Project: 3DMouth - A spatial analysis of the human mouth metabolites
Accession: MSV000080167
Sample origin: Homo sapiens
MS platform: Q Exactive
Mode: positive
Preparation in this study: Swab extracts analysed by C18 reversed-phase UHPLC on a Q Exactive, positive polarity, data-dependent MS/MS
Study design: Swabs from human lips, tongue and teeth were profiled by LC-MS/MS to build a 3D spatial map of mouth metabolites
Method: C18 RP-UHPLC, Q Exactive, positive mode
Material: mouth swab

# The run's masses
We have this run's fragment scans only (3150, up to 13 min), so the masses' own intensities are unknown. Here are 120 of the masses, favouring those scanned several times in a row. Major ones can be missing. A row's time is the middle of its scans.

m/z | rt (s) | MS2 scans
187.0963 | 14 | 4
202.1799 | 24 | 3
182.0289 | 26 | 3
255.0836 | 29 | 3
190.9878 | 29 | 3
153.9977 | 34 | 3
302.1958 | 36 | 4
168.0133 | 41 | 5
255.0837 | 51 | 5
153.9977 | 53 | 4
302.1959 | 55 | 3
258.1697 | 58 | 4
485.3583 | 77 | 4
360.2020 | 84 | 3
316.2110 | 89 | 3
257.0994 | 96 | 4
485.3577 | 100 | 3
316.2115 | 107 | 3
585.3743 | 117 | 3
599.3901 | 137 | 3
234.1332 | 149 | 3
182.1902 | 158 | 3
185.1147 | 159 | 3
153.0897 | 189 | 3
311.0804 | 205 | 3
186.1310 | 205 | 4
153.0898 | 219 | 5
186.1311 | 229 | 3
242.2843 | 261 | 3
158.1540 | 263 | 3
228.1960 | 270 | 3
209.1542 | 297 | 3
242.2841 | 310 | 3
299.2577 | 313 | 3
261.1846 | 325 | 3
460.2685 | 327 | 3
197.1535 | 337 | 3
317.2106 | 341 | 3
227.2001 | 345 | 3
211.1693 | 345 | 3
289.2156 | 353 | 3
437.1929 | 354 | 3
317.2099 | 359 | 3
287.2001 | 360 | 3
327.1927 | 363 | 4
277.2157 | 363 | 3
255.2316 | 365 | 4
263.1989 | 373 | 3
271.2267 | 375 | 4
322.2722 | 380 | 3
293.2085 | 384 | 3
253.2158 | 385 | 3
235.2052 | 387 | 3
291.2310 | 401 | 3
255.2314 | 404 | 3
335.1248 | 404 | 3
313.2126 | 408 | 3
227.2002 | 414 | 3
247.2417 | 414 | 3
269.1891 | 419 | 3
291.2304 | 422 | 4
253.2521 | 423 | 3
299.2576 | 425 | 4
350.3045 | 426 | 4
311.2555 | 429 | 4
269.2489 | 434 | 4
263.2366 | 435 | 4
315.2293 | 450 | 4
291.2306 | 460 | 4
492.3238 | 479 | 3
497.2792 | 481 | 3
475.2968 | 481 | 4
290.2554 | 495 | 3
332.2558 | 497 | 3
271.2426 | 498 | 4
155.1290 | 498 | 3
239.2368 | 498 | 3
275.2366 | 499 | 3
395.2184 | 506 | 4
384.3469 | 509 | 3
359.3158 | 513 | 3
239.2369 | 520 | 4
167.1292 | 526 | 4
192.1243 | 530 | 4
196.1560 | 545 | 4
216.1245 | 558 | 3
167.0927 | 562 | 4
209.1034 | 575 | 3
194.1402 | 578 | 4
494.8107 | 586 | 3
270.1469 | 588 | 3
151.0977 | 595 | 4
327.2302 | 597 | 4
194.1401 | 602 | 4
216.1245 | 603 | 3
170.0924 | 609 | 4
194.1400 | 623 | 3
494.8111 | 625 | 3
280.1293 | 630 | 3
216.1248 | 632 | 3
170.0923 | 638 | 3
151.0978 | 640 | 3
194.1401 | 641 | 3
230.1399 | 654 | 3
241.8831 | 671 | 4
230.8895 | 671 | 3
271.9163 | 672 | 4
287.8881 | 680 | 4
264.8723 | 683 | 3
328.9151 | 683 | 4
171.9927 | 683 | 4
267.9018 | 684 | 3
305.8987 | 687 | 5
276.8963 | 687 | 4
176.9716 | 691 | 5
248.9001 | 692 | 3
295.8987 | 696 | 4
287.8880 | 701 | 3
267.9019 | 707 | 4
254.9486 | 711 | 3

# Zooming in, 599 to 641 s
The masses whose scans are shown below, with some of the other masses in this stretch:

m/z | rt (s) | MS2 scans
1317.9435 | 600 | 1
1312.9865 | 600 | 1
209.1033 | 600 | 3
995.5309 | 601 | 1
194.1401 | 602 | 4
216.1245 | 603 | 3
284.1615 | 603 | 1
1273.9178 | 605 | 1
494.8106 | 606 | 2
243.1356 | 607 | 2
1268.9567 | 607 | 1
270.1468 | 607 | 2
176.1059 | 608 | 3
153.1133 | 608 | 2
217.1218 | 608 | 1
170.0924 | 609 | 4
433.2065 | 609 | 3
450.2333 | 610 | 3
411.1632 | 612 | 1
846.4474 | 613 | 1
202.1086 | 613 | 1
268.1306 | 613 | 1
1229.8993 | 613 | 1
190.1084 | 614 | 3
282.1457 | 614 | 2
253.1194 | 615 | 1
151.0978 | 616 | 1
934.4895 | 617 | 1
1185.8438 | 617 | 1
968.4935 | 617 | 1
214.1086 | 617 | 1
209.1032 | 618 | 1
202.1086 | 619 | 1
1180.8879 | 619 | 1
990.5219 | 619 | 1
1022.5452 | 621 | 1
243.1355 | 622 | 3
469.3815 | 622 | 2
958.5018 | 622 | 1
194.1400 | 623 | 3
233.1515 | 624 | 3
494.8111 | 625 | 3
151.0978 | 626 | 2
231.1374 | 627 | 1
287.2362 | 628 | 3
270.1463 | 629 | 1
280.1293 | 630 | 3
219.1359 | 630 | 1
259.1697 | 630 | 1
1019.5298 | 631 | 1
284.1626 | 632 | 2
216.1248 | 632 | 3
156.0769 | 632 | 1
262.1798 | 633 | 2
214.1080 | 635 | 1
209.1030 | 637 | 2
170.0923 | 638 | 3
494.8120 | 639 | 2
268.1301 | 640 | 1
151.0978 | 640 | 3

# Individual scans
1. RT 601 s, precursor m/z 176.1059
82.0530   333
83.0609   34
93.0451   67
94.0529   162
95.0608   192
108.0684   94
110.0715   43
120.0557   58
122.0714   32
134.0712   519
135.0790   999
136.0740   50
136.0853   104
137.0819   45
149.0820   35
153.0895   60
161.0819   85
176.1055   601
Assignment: Fragments with one fitting formula: 134.0712 C7H8N3+, 120.0557 C6H6N3+. Formula: undetermined. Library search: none.

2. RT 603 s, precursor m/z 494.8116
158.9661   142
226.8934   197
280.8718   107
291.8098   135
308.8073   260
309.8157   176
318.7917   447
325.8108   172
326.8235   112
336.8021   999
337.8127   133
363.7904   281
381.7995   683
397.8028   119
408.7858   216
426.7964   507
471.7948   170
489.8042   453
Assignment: Reads as inorganic or metal-containing ion. Confidence 0.80.

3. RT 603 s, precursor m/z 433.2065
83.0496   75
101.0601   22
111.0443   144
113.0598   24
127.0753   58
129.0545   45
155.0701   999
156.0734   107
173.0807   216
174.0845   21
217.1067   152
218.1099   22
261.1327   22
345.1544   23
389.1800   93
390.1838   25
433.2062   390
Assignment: [M+H]+ of C20H32O10; best candidate, uncertain: 1,4,7,14,17,20-hexaoxacyclohexacosane-8,13,21,26-tetrone, O=C1CCCCC(=O)OCCOCCOC(=O)CCCCC(=O)OCCOCCO1. Confidence 0.67. Likely class: Carboxylic acids and derivatives.
Ranked candidates for C20H32O10 [M+H]+:
1,4,7,14,17,20-hexaoxacyclohexacosane-8,13,21,26-tetrone, O=C1CCCCC(=O)OCCOCCOC(=O)CCCCC(=O)OCCOCCO1 (67%)
not listed (33%)
Peaks:
m/z 83.0496 C5H7O+
m/z 111.0443 C6H7O2+
m/z 127.0753 C7H11O2+
m/z 129.0545 C6H9O3+
m/z 155.0701 C8H11O3+
m/z 173.0807 C8H13O4+
m/z 217.1067 C10H17O5+
m/z 389.1800 C18H29O9+ (C2H4O lost)
m/z 433.2062 C20H33O10+ precursor

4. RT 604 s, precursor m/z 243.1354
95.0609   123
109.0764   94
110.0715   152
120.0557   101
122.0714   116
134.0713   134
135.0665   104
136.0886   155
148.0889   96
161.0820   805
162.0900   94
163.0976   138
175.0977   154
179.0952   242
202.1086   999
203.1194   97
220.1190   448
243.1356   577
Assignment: Composition C12H15N6+; not identified further. This ion alone may not settle the call. Confidence 0.97.
Peaks:
m/z 95.0609 C5H7N2+ (C7H8N4 lost)
m/z 109.0764 C6H9N2+ (C6H6N4 lost)
m/z 110.0715 C5H8N3+ (C7H7N3 lost)
m/z 120.0557 C6H6N3+ (C6H9N3 lost)
m/z 122.0714 C6H8N3+ (C6H7N3 lost)
m/z 134.0713 C7H8N3+ (C5H7N3 lost)
m/z 135.0665 C6H7N4+ (C6H8N2 lost)
m/z 161.0820 C8H9N4+ (C4H6N2 lost)
m/z 163.0976 C8H11N4+ (C4H4N2 lost)
m/z 175.0977 C9H11N4+ (C3H4N2 lost)
m/z 202.1086 C10H12N5+ (C2H3N lost)
m/z 243.1356 C12H15N6+ precursor

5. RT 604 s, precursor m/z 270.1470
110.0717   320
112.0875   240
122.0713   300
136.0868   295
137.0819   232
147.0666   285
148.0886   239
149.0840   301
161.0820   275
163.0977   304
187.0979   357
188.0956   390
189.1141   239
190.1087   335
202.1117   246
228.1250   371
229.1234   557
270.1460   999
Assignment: Fragments with one fitting formula: 136.0868 C7H10N3+, 122.0713 C6H8N3+. Formula: undetermined. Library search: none.

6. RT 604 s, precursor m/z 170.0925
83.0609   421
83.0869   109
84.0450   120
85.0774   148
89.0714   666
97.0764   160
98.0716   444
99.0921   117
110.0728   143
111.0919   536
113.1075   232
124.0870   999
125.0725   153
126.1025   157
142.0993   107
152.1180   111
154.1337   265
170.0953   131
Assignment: C7H12N3O2+; most likely C7H11N3O2 as [M+H]+. No structure assigned. Confidence 0.81.
Peaks:
m/z 83.0609 C4H7N2+ (C3H5NO2 lost)
m/z 84.0450 C4H6NO+ (C3H6N2O lost)
m/z 89.0714 C3H9N2O+ (C4H3NO lost)
m/z 97.0764 C5H9N2+ (C2H3NO2 lost)
m/z 98.0716 C4H8N3+ (C3H4O2 lost)
m/z 99.0921 C5H11N2+ (C2HNO2 lost)
m/z 111.0919 C6H11N2+ (CHNO2 lost)
m/z 124.0870 C6H10N3+ (CH2O2 lost)
m/z 126.1025 C6H12N3+ (CO2 lost)

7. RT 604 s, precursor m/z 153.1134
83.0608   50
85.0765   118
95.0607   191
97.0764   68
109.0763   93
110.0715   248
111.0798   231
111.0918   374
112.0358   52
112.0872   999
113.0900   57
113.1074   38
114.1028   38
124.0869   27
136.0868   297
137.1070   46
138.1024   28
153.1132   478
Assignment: Composition C7H13N4+; not identified further. Confidence 1.00.
Peaks:
m/z 83.0608 C4H7N2+ (C3H6N2 lost)
m/z 85.0765 C4H9N2+ (C3H4N2 lost)
m/z 95.0607 C5H7N2+ (C2H6N2 lost)
m/z 97.0764 C5H9N2+ (C2H4N2 lost)
m/z 109.0763 C6H9N2+ (CH4N2 lost)
m/z 110.0715 C5H8N3+ (C2H5N lost)
m/z 111.0918 C6H11N2+ (CH2N2 lost)
m/z 112.0872 C5H10N3+ (C2H3N lost)
m/z 136.0868 C7H10N3+ (NH3 lost)
m/z 153.1132 C7H13N4+ precursor

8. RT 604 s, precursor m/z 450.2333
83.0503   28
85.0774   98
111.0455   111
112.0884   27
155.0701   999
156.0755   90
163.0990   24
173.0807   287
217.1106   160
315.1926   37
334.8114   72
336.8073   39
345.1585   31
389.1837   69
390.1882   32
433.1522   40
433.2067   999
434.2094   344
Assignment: [M+NH4]+ of C20H32O10, probably 1,4,7,14,17,20-hexaoxacyclohexacosane-8,13,21,26-tetrone, O=C1CCCCC(=O)OCCOCCOC(=O)CCCCC(=O)OCCOCCO1. Confidence 0.73.
Ranked candidates for C20H32O10 [M+NH4]+:
1,4,7,14,17,20-hexaoxacyclohexacosane-8,13,21,26-tetrone, O=C1CCCCC(=O)OCCOCCOC(=O)CCCCC(=O)OCCOCCO1 (73%)
not listed (27%)
Peaks:
m/z 155.0701 C8H11O3+
m/z 173.0807 C8H13O4+
m/z 217.1106 C13H15NO2+•
m/z 389.1837 C18H29O9+ (C2H7NO lost)
m/z 433.2067 C20H33O10+ (NH3 lost)

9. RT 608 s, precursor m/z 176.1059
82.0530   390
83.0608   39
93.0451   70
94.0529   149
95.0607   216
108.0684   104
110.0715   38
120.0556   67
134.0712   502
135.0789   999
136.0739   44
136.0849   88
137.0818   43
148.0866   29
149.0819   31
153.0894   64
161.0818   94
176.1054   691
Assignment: Fragments with one fitting formula: 134.0712 C7H8N3+, 120.0556 C6H6N3+. Formula: undetermined. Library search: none.

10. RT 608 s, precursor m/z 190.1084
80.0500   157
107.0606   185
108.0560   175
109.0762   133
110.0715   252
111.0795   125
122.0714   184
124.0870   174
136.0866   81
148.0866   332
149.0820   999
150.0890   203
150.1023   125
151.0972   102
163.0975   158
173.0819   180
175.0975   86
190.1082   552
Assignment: Composition C9H12N5+; not identified further. Confidence 0.97.
Peaks:
m/z 80.0500 C5H6N+ (C4H6N4 lost)
m/z 107.0606 C6H7N2+ (C3H5N3 lost)
m/z 108.0560 C5H6N3+ (C4H6N2 lost)
m/z 109.0762 C6H9N2+ (C3H3N3 lost)
m/z 110.0715 C5H8N3+ (C4H4N2 lost)
m/z 122.0714 C6H8N3+ (C3H4N2 lost)
m/z 124.0870 C6H10N3+ (C3H2N2 lost)
m/z 136.0866 C7H10N3+ (C2H2N2 lost)
m/z 148.0866 C8H10N3+ (CH2N2 lost)
m/z 149.0820 C7H9N4+ (C2H3N lost)
m/z 150.1023 C8H12N3+ (CN2 lost)
m/z 163.0975 C8H11N4+ (HCN lost)
m/z 173.0819 C9H9N4+ (NH3 lost)
m/z 190.1082 C9H12N5+ precursor

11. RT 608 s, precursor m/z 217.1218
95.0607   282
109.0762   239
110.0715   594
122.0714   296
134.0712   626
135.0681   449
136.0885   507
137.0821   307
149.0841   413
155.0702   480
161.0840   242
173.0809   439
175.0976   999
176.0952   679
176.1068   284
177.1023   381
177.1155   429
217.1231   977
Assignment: Ion formula probably C14H17O2+. The call may need more than this one scan. Much of the strong signal is not assigned to this ion.

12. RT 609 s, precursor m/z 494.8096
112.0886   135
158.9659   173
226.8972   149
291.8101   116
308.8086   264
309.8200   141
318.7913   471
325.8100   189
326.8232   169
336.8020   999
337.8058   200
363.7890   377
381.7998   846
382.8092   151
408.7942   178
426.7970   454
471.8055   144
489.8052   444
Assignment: Reads as inorganic or metal-containing ion. Confidence 0.80.

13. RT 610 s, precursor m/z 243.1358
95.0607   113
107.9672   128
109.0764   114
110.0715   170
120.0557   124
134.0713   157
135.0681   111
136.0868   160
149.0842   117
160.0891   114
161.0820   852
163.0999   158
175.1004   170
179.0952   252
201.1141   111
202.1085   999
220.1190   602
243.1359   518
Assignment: Composition C12H15N6+; not identified further. This ion alone may not settle the call. Confidence 0.96.
Peaks:
m/z 95.0607 C5H7N2+ (C7H8N4 lost)
m/z 109.0764 C6H9N2+ (C6H6N4 lost)
m/z 110.0715 C5H8N3+ (C7H7N3 lost)
m/z 120.0557 C6H6N3+ (C6H9N3 lost)
m/z 134.0713 C7H8N3+ (C5H7N3 lost)
m/z 136.0868 C7H10N3+ (C5H5N3 lost)
m/z 161.0820 C8H9N4+ (C4H6N2 lost)
m/z 201.1141 C11H13N4+ (CH2N2 lost)
m/z 202.1085 C10H12N5+ (C2H3N lost)
m/z 243.1359 C12H15N6+ precursor

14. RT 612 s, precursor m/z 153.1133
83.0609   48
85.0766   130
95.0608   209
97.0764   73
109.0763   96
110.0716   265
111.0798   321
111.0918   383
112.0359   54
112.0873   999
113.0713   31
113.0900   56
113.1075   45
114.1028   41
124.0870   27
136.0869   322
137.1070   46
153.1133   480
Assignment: Composition C7H13N4+; not identified further. Confidence 1.00.
Peaks:
m/z 83.0609 C4H7N2+ (C3H6N2 lost)
m/z 85.0766 C4H9N2+ (C3H4N2 lost)
m/z 95.0608 C5H7N2+ (C2H6N2 lost)
m/z 97.0764 C5H9N2+ (C2H4N2 lost)
m/z 109.0763 C6H9N2+ (CH4N2 lost)
m/z 110.0716 C5H8N3+ (C2H5N lost)
m/z 111.0918 C6H11N2+ (CH2N2 lost)
m/z 112.0873 C5H10N3+ (C2H3N lost)
m/z 113.1075 C6H13N2+ (CN2 lost)
m/z 114.1028 C5H12N3+ (C2HN lost)
m/z 136.0869 C7H10N3+ (NH3 lost)
m/z 153.1133 C7H13N4+ precursor

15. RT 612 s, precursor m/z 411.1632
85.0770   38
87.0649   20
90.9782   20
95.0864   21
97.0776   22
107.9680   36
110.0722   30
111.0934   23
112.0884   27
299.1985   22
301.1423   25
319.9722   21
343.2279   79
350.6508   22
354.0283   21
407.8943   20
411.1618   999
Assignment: Ion formula probably C18H28NaO9+. This ion alone may not settle the call.

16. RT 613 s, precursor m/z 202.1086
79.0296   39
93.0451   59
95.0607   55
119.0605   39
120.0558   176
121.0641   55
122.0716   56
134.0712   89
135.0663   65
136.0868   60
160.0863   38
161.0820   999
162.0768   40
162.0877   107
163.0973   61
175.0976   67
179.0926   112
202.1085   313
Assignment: Composition C10H12N5+; not identified further. Confidence 0.99.
Peaks:
m/z 93.0451 C5H5N2+ (C5H7N3 lost)
m/z 95.0607 C5H7N2+ (C5H5N3 lost)
m/z 120.0558 C6H6N3+ (C4H6N2 lost)
m/z 122.0716 C6H8N3+ (C4H4N2 lost)
m/z 134.0712 C7H8N3+ (C3H4N2 lost)
m/z 135.0663 C6H7N4+ (C4H5N lost)
m/z 136.0868 C7H10N3+ (C3H2N2 lost)
m/z 161.0820 C8H9N4+ (C2H3N lost)
m/z 175.0976 C9H11N4+ (HCN lost)
m/z 202.1085 C10H12N5+ precursor

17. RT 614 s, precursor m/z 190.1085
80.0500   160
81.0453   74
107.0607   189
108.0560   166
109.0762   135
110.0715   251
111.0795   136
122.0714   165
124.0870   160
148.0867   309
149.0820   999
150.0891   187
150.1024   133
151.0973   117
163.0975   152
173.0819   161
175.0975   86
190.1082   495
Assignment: Composition C9H12N5+; not identified further. Confidence 0.97.
Peaks:
m/z 80.0500 C5H6N+ (C4H6N4 lost)
m/z 81.0453 C4H5N2+ (C5H7N3 lost)
m/z 107.0607 C6H7N2+ (C3H5N3 lost)
m/z 108.0560 C5H6N3+ (C4H6N2 lost)
m/z 109.0762 C6H9N2+ (C3H3N3 lost)
m/z 110.0715 C5H8N3+ (C4H4N2 lost)
m/z 122.0714 C6H8N3+ (C3H4N2 lost)
m/z 124.0870 C6H10N3+ (C3H2N2 lost)
m/z 148.0867 C8H10N3+ (CH2N2 lost)
m/z 149.0820 C7H9N4+ (C2H3N lost)
m/z 150.1024 C8H12N3+ (CN2 lost)
m/z 163.0975 C8H11N4+ (HCN lost)
m/z 173.0819 C9H9N4+ (NH3 lost)
m/z 190.1082 C9H12N5+ precursor

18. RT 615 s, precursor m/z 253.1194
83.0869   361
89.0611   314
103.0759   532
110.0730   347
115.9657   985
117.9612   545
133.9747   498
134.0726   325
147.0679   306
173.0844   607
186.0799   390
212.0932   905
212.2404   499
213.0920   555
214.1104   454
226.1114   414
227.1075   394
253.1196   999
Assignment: Likely calcium adduct ion: CaC9H22N2O2Na+. Confidence 0.60.

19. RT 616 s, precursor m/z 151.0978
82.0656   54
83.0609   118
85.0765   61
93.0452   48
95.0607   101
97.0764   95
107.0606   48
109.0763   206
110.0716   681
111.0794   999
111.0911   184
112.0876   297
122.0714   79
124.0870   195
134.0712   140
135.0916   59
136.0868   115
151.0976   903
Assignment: Composition C7H11N4+; not identified further. Confidence 0.99.
Peaks:
m/z 82.0656 C5H8N+ (C2H3N3 lost)
m/z 83.0609 C4H7N2+ (C3H4N2 lost)
m/z 85.0765 C4H9N2+ (C3H2N2 lost)
m/z 93.0452 C5H5N2+ (C2H6N2 lost)
m/z 95.0607 C5H7N2+ (C2H4N2 lost)
m/z 97.0764 C5H9N2+ (C2H2N2 lost)
m/z 107.0606 C6H7N2+ (CH4N2 lost)
m/z 109.0763 C6H9N2+ (CH2N2 lost)
m/z 110.0716 C5H8N3+ (C2H3N lost)
m/z 111.0911 C6H11N2+ (CN2 lost)
m/z 112.0876 C5H10N3+ (C2HN lost)
m/z 122.0714 C6H8N3+ (CH3N lost)
m/z 124.0870 C6H10N3+ (HCN lost)
m/z 134.0712 C7H8N3+ (NH3 lost)
m/z 151.0976 C7H11N4+ precursor

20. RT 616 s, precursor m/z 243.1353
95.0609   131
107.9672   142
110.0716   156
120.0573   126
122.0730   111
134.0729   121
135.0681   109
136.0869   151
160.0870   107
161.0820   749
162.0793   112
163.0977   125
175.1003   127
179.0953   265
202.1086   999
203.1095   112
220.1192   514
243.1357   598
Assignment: Composition C12H15N6+; not identified further. This ion alone may not settle the call. Confidence 0.97.
Peaks:
m/z 95.0609 C5H7N2+ (C7H8N4 lost)
m/z 110.0716 C5H8N3+ (C7H7N3 lost)
m/z 136.0869 C7H10N3+ (C5H5N3 lost)
m/z 160.0870 C9H10N3+ (C3H5N3 lost)
m/z 161.0820 C8H9N4+ (C4H6N2 lost)
m/z 163.0977 C8H11N4+ (C4H4N2 lost)
m/z 202.1086 C10H12N5+ (C2H3N lost)
m/z 243.1357 C12H15N6+ precursor

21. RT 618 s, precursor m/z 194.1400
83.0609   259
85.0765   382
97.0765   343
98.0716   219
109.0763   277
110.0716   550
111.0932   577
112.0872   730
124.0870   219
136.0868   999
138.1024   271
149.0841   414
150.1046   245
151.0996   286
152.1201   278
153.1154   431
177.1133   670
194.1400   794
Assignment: Composition C9H16N5+; not identified further. Confidence 0.99.
Peaks:
m/z 83.0609 C4H7N2+ (C5H9N3 lost)
m/z 85.0765 C4H9N2+ (C5H7N3 lost)
m/z 97.0765 C5H9N2+ (C4H7N3 lost)
m/z 98.0716 C4H8N3+ (C5H8N2 lost)
m/z 109.0763 C6H9N2+ (C3H7N3 lost)
m/z 110.0716 C5H8N3+ (C4H8N2 lost)
m/z 112.0872 C5H10N3+ (C4H6N2 lost)
m/z 124.0870 C6H10N3+ (C3H6N2 lost)
m/z 136.0868 C7H10N3+ (C2H6N2 lost)
m/z 138.1024 C7H12N3+ (C2H4N2 lost)
m/z 194.1400 C9H16N5+ precursor

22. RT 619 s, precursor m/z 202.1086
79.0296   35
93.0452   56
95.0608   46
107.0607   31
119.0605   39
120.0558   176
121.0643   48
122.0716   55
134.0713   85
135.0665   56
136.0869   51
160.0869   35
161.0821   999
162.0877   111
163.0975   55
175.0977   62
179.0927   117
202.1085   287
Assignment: Composition C10H12N5+; not identified further. Confidence 0.99.
Peaks:
m/z 93.0452 C5H5N2+ (C5H7N3 lost)
m/z 95.0608 C5H7N2+ (C5H5N3 lost)
m/z 120.0558 C6H6N3+ (C4H6N2 lost)
m/z 122.0716 C6H8N3+ (C4H4N2 lost)
m/z 134.0713 C7H8N3+ (C3H4N2 lost)
m/z 135.0665 C6H7N4+ (C4H5N lost)
m/z 136.0869 C7H10N3+ (C3H2N2 lost)
m/z 161.0821 C8H9N4+ (C2H3N lost)
m/z 163.0975 C8H11N4+ (C2HN lost)
m/z 175.0977 C9H11N4+ (HCN lost)
m/z 202.1085 C10H12N5+ precursor

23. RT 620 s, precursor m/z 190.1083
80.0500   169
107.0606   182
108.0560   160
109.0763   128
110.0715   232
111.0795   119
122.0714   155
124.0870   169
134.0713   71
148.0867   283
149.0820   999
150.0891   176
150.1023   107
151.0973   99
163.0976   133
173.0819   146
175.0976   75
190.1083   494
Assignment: Composition C9H12N5+; not identified further. Confidence 0.97.
Peaks:
m/z 80.0500 C5H6N+ (C4H6N4 lost)
m/z 107.0606 C6H7N2+ (C3H5N3 lost)
m/z 108.0560 C5H6N3+ (C4H6N2 lost)
m/z 109.0763 C6H9N2+ (C3H3N3 lost)
m/z 110.0715 C5H8N3+ (C4H4N2 lost)
m/z 122.0714 C6H8N3+ (C3H4N2 lost)
m/z 124.0870 C6H10N3+ (C3H2N2 lost)
m/z 134.0713 C7H8N3+ (C2H4N2 lost)
m/z 148.0867 C8H10N3+ (CH2N2 lost)
m/z 149.0820 C7H9N4+ (C2H3N lost)
m/z 150.1023 C8H12N3+ (CN2 lost)
m/z 163.0976 C8H11N4+ (HCN lost)
m/z 173.0819 C9H9N4+ (NH3 lost)
m/z 190.1083 C9H12N5+ precursor

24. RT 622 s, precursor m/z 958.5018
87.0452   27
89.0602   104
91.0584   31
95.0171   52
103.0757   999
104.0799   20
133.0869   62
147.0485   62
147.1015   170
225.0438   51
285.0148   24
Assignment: Fragments with one fitting formula: 133.0869 C6H13O3+, 89.0602 C4H9O2+. Formula: undetermined. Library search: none.

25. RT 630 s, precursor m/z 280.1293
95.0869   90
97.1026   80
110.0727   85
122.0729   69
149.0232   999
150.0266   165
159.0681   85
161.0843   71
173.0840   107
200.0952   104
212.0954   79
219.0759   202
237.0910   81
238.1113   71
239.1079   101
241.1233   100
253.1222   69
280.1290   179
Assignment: Candidate ion formulas, none certain: C13H18N3O4+ 0.11. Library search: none.

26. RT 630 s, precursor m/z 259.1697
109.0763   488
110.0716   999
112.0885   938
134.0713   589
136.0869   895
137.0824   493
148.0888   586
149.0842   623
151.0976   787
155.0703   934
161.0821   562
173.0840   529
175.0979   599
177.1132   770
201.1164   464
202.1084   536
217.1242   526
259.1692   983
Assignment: Neutral losses: C3H6 to 217.1242. Fragments with one fitting formula: 110.0716 C5H8N3+, 109.0763 C6H9N2+. Formula: undetermined. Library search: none.

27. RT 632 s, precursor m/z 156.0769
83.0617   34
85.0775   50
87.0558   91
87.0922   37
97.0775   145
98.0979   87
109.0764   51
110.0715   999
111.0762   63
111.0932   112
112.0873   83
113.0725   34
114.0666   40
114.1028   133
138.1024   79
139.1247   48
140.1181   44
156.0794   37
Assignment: [M+H]+ of C6H9N3O2; best candidate, uncertain: histidine, NC(Cc1c[nH]cn1)C(=O)O. Confidence 0.54.
Ranked candidates for C6H9N3O2 [M+H]+:
histidine, NC(Cc1c[nH]cn1)C(=O)O (54%)
not listed (46%)
Peaks:
m/z 87.0558 C3H7N2O+ (C3H3NO lost)
m/z 110.0715 C5H8N3+ (CH2O2 lost)
m/z 112.0873 C5H10N3+ (CO2 lost)

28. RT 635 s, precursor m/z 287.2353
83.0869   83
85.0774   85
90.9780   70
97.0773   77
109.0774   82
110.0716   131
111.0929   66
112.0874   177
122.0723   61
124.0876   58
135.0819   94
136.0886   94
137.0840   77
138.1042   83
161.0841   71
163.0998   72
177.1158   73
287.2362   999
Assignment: Ion formula probably C20H31O+. This scan alone may not settle the call.

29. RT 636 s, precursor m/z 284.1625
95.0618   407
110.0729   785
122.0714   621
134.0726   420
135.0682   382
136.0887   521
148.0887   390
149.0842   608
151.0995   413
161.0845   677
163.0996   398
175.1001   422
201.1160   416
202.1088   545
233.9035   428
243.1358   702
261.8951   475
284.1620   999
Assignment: Ion formula probably C16H23NNaO2+. This ion alone may not settle the call. Confidence 0.77.
Peaks:
m/z 134.0726 C9H10O+•
m/z 135.0682 C8H9NO+•
m/z 136.0887 C9H12O+•
m/z 148.0887 C10H12O+•
m/z 149.0842 C9H11NO+•
m/z 151.0995 C9H13NO+•
m/z 161.0845 C10H11NO+•
m/z 163.0996 C10H13NO+•
m/z 175.1001 C11H13NO+•
m/z 201.1160 C13H15NO+•
m/z 243.1358 C14H20NaO2+ (C2H3N lost)
m/z 284.1620 C16H23NNaO2+ precursor

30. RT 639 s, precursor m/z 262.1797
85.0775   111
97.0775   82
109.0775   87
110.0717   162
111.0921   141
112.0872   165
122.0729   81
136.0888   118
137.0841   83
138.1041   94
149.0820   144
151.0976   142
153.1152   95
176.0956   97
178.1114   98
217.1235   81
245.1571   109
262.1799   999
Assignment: Ion formula probably C16H24NO2+. The call may need more than this one scan.

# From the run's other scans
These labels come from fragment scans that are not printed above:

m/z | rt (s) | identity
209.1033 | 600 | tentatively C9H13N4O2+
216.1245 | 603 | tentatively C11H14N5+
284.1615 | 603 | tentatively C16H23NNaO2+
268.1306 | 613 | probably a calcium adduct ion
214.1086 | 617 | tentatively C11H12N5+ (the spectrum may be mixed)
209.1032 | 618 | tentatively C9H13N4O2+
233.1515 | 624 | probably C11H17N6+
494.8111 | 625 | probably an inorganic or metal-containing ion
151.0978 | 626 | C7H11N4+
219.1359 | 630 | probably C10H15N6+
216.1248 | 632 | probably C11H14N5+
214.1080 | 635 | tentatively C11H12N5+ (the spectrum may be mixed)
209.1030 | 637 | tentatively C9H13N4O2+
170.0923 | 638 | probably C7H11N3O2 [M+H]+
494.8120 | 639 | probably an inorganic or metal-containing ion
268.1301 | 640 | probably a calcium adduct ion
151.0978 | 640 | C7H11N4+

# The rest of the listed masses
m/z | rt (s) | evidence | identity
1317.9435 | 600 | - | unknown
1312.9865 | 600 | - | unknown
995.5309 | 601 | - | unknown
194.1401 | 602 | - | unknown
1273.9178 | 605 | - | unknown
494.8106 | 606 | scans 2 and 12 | probably an inorganic or metal-containing ion
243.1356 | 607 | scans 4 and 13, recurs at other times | probably C12H15N6+ (perhaps background, or a peak's tail)
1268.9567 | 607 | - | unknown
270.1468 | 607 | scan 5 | unknown
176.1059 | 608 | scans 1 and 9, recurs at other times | unknown (perhaps background, or a peak's tail)
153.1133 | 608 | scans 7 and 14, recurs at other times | C7H13N4+ (perhaps background, or a peak's tail)
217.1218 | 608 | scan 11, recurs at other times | tentatively C14H17O2+ (the spectrum may be mixed) (perhaps background, or a peak's tail)
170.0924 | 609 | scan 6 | probably C7H11N3O2 [M+H]+
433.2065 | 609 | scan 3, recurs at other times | tentatively 1,4,7,14,17,20-hexaoxacyclohexacosane-8,13,21,26-tetrone, C20H32O10 [M+H]+, usually a lab contaminant (perhaps background, or a peak's tail)
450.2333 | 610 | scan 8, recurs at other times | likely 1,4,7,14,17,20-hexaoxacyclohexacosane-8,13,21,26-tetrone, C20H32O10 [M+NH4]+, usually a lab contaminant (perhaps background, or a peak's tail)
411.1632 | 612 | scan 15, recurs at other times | tentatively C18H28NaO9+ (perhaps background, or a peak's tail)
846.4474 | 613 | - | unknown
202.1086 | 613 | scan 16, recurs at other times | C10H12N5+ (perhaps background, or a peak's tail)
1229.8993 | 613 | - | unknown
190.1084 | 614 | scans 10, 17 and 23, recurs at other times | C9H12N5+ (perhaps background, or a peak's tail)
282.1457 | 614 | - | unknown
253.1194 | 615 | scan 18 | probably a calcium adduct ion
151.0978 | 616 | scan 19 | C7H11N4+
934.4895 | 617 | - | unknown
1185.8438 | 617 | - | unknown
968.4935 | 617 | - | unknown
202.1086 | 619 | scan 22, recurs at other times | C10H12N5+ (perhaps background, or a peak's tail)
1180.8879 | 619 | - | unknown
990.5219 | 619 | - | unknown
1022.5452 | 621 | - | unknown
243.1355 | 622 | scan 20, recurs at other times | probably C12H15N6+ (perhaps background, or a peak's tail)
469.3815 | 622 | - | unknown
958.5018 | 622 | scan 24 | unknown
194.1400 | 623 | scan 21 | C9H16N5+
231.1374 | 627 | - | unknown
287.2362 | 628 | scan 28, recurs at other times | tentatively C20H31O+ (perhaps background, or a peak's tail)
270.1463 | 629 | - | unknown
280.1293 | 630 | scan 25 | unknown
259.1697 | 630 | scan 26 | unknown
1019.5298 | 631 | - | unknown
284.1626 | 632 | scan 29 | tentatively C16H23NNaO2+
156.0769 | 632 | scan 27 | tentatively histidine, C6H9N3O2 [M+H]+
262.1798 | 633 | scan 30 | tentatively C16H24NO2+